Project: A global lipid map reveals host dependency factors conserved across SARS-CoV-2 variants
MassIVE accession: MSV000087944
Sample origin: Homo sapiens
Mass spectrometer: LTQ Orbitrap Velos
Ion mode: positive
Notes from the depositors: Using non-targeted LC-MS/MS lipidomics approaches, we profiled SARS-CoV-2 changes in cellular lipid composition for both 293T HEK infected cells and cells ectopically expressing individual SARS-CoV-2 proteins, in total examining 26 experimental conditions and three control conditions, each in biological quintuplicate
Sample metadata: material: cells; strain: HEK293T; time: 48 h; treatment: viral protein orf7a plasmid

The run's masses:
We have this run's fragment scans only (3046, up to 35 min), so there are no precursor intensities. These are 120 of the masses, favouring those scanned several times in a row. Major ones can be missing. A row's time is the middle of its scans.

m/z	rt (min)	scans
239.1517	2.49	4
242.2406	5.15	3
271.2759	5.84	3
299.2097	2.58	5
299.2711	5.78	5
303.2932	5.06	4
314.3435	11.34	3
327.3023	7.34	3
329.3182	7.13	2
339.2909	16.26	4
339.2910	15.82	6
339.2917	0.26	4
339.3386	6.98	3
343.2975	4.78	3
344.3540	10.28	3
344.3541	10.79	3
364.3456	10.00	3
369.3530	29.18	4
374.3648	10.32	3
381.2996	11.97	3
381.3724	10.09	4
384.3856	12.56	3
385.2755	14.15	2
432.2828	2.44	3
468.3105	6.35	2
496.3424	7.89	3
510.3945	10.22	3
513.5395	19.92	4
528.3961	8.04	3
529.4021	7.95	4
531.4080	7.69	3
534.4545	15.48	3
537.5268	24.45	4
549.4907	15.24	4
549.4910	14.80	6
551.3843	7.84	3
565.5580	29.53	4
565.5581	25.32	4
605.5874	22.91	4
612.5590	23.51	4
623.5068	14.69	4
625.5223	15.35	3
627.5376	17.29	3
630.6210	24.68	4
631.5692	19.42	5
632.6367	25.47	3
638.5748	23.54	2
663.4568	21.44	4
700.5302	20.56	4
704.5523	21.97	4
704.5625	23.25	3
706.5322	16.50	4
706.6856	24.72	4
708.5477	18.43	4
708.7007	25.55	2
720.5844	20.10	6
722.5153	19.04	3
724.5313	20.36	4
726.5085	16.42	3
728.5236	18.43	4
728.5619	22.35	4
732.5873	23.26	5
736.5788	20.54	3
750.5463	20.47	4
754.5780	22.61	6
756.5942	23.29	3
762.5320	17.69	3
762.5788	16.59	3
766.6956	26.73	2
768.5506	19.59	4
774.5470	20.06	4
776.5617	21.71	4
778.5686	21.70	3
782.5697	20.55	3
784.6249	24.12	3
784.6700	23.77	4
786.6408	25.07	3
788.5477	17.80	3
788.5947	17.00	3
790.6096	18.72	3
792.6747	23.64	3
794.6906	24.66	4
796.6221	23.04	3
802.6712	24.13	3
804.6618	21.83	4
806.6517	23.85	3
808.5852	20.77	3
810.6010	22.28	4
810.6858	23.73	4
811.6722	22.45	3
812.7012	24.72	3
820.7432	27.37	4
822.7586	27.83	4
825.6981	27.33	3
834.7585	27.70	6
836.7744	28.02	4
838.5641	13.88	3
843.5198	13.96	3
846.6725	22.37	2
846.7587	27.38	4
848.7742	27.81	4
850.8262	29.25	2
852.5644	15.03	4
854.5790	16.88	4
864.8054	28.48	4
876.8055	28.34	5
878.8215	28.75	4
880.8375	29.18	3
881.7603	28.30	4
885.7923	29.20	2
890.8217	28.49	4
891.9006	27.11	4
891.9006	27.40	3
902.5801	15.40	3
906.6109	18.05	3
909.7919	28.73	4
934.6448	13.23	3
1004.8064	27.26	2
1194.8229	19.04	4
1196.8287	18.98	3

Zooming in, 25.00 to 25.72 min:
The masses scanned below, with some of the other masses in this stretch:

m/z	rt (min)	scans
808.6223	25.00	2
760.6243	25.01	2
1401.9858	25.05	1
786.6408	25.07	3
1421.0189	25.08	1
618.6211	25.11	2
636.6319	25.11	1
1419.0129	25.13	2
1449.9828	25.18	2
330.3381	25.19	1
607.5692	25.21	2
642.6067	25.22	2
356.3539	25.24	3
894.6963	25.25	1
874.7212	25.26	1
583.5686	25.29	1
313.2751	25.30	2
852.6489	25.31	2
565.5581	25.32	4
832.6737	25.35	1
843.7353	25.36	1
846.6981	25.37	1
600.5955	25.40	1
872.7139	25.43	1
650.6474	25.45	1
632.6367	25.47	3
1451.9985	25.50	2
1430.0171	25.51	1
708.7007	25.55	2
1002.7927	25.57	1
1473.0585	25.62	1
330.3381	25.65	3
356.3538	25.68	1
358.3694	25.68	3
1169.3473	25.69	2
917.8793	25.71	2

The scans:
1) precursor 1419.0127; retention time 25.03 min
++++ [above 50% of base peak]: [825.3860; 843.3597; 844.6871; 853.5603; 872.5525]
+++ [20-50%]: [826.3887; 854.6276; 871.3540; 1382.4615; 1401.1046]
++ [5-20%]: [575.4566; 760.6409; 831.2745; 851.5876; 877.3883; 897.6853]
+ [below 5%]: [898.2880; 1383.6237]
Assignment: Tentative composition C77H146NO17P2+. Some main peaks are unassigned, so the spectrum may be mixed.

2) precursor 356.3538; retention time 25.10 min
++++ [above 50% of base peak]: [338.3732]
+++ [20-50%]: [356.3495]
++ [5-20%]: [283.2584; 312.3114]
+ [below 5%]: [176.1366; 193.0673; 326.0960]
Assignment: Tentative composition C22H46NO2+. Some main peaks are unassigned, so the spectrum may be mixed.

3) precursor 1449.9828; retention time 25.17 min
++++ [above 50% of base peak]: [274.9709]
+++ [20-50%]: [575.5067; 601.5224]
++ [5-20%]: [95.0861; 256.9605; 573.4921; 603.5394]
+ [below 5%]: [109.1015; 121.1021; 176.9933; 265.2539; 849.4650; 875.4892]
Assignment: Tentative composition C79H144NaO17P2+. Estimated probability 0.64.
Annotated peaks: 95.0861: C7H11+ | 256.9605: C3H8NaO8P2+ | 265.2539: C18H33O+ | 274.9709: C3H10NaO9P2+

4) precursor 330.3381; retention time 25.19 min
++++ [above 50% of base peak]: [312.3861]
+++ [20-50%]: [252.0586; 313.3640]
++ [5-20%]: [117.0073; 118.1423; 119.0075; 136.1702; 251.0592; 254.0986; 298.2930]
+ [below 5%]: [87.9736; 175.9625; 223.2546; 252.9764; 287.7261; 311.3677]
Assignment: Tentative composition C20H44NO2+. Some main peaks are unassigned, so the spectrum may be mixed.

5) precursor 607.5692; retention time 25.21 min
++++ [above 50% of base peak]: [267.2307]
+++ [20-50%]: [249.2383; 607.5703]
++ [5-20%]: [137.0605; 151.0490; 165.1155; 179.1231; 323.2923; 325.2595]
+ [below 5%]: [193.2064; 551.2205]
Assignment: Composition C39H75O4+; not identified further. This scan alone may not settle the call.

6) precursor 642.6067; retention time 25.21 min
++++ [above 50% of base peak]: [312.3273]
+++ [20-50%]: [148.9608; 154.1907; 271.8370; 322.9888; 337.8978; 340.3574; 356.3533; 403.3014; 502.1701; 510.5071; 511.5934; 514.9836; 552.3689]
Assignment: Composition C39H80NO5+; not identified further.

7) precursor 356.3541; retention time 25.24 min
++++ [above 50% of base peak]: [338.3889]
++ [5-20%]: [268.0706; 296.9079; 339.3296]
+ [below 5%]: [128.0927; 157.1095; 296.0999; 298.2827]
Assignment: Composition C22H46NO2+; not identified further. Some main peaks are unassigned, so the spectrum may be mixed.

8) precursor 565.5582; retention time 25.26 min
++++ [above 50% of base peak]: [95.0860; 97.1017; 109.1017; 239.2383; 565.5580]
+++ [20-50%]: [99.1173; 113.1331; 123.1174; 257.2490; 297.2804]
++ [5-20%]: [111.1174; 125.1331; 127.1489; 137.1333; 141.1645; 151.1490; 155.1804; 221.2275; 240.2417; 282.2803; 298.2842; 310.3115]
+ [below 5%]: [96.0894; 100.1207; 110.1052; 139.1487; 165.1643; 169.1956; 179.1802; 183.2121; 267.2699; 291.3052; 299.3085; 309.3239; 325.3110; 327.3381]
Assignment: Tentative formulas, best first: C37H73O3+ 0.79. The first would be C37H72O3 as [M+H]+. If C37H73O3+: fragment formulas: 297.2804 C19H37O2+, 291.3052 C21H39+, 267.2699 C18H35O+, 257.2490 C16H33O2+, 239.2383 C16H31O+, 221.2275 C16H29+, 183.2121 C13H27+, 179.1802 C13H23+, 169.1956 C12H25+, 165.1643 C12H21+, 155.1804 C11H23+, 151.1490 C11H19+, 141.1645 C10H21+, 139.1487 C10H19+, 137.1333 C10H17+, 127.1489 C9H19+, 125.1331 C9H17+, 123.1174 C9H15+, 113.1331 C8H17+, 111.1174 C8H15+, 109.1017 C8H13+, 99.1173 C7H15+, 97.1017 C7H13+, 95.0860 C7H11+.

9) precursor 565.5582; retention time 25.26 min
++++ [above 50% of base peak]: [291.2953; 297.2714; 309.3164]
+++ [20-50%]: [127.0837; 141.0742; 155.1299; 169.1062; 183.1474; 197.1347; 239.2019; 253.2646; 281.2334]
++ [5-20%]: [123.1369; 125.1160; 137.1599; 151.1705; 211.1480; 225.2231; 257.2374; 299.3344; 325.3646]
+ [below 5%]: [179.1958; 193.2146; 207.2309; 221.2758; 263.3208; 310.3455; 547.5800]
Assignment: Tentative composition C37H73O3+. Some main peaks are unassigned, so the spectrum may be mixed.

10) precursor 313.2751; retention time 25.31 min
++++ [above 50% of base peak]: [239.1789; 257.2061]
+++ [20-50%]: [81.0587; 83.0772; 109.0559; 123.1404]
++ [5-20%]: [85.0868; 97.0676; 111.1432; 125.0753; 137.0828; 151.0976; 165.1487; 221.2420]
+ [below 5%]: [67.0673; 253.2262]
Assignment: Composition C19H37O3+; not identified further. This scan alone may not settle the call. Some main peaks are unassigned, so the spectrum may be mixed.

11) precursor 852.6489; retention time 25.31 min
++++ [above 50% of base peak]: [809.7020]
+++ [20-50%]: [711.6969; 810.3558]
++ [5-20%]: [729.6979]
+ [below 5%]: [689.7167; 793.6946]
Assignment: Composition C47H92NNaO8P+; not identified further. This scan alone may not settle the call. Some main peaks are unassigned, so the spectrum may be mixed.

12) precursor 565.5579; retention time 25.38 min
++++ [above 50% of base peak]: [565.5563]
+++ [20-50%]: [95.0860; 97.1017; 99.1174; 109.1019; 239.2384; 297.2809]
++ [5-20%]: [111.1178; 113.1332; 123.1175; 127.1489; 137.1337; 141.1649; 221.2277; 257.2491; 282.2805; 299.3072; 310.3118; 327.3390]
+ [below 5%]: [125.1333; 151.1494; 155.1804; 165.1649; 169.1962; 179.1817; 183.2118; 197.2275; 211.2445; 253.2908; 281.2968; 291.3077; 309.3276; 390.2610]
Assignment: Tentative formulas, best first: C37H73O3+ 0.72. The first would be C37H72O3 as [M+H]+. If C37H73O3+: fragments: 297.2809 C19H37O2+, 257.2491 C16H33O2+, 253.2908 C18H37+, 239.2384 C16H31O+, 221.2277 C16H29+, 197.2275 C14H29+, 183.2118 C13H27+, 169.1962 C12H25+, 165.1649 C12H21+, 155.1804 C11H23+, 151.1494 C11H19+, 141.1649 C10H21+, 137.1337 C10H17+, 127.1489 C9H19+, 125.1333 C9H17+, 123.1175 C9H15+, 113.1332 C8H17+, 111.1178 C8H15+, 109.1019 C8H13+, 99.1174 C7H15+, 97.1017 C7H13+, 95.0860 C7H11+.

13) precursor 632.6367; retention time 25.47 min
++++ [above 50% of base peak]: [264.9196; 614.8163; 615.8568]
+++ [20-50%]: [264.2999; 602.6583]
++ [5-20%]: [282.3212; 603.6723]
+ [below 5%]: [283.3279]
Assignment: Likely inorganic or metal-containing ion. Estimated probability 0.65.

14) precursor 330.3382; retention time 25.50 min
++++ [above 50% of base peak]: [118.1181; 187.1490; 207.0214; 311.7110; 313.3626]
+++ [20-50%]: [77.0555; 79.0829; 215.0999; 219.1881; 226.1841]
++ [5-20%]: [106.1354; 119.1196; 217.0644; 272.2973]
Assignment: Tentative composition C20H44NO2+. Some main peaks are unassigned, so the spectrum may be mixed.

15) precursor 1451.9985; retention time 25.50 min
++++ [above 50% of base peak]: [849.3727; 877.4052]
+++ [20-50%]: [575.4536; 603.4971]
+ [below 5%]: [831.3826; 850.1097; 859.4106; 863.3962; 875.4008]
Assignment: Tentative composition C79H146NaO17P2+. This scan alone may not settle the call. Some main peaks are unassigned, so the spectrum may be mixed.

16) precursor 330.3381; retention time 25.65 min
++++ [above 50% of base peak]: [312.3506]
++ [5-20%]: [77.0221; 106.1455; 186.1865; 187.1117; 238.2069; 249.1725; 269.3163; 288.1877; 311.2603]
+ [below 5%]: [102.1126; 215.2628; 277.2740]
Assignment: Tentative composition C20H44NO2+. Some main peaks are unassigned, so the spectrum may be mixed.

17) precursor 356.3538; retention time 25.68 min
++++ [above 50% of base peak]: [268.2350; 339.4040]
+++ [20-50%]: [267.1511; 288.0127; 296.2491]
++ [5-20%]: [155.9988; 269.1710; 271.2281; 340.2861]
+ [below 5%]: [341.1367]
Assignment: Tentative composition C22H46NO2+. Some main peaks are unassigned, so the spectrum may be mixed.

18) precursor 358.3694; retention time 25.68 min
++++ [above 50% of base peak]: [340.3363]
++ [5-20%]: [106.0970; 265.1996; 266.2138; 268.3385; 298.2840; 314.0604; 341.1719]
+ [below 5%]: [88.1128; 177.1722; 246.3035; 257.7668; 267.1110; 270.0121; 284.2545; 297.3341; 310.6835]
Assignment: Tentative composition C22H48NO2+. Estimated probability 0.86.
Candidates for C22H44O2 [M+NH4]+, with the chance of each: Butyl stearate, CCCCCCCCCCCCCCCCCC(=O)OCCCC: 0.10 | behenic-acid, CCCCCCCCCCCCCCCCCCCCCC(=O)O: 0.07 | octyl tetradecanoate, CCCCCCCCCCCCCC(=O)OCCCCCCCC: 0.03 | not listed: 0.80

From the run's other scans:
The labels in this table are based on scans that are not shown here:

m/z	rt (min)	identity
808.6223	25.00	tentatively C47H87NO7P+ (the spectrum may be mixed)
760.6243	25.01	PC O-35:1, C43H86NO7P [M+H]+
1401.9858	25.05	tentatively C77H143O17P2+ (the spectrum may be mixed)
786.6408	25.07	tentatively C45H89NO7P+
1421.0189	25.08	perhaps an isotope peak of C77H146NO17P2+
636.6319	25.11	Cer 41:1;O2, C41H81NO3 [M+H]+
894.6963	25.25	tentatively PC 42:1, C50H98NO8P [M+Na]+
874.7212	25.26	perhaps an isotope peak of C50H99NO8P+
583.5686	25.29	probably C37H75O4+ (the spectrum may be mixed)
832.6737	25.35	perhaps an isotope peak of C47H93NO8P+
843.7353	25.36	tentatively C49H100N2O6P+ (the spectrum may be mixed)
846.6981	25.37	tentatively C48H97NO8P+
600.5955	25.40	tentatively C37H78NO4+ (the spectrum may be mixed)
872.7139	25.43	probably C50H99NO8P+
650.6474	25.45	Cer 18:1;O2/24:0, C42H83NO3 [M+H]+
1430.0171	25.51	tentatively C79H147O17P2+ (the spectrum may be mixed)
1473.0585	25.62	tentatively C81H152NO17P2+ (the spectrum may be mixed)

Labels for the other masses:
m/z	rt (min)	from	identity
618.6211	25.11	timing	probably [M+H-H2O]+ of the molecule that gives 636.6319 (Cer 41:1;O2)
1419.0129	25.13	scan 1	tentatively C77H146NO17P2+ (the spectrum may be mixed)
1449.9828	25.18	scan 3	tentatively C79H144NaO17P2+
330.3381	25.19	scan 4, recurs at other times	tentatively C20H44NO2+ (the spectrum may be mixed) (perhaps background, or a peak's tail)
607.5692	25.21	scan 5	probably C39H75O4+
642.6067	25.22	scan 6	probably C39H80NO5+
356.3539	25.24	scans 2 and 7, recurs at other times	tentatively C22H46NO2+ (the spectrum may be mixed) (perhaps background, or a peak's tail)
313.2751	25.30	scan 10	probably C19H37O3+ (the spectrum may be mixed)
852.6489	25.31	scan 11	probably C47H92NNaO8P+ (the spectrum may be mixed)
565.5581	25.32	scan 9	tentatively C37H73O3+ (the spectrum may be mixed)
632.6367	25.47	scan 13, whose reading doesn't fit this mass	unknown
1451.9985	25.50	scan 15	tentatively C79H146NaO17P2+ (the spectrum may be mixed)
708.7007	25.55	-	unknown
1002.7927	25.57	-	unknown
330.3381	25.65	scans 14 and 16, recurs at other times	tentatively C20H44NO2+ (the spectrum may be mixed) (perhaps background, or a peak's tail)
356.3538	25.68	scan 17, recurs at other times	tentatively C22H46NO2+ (the spectrum may be mixed) (perhaps background, or a peak's tail)
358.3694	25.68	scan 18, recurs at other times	tentatively C22H48NO2+ (perhaps background, or a peak's tail)
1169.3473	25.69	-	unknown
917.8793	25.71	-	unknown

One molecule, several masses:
- At 25.11 min, 2 masses probably come from one molecule, Cer 41:1;O2 (C41H81NO3): 636.6319 [M+H]+ and 618.6211 [M+H-H2O]+.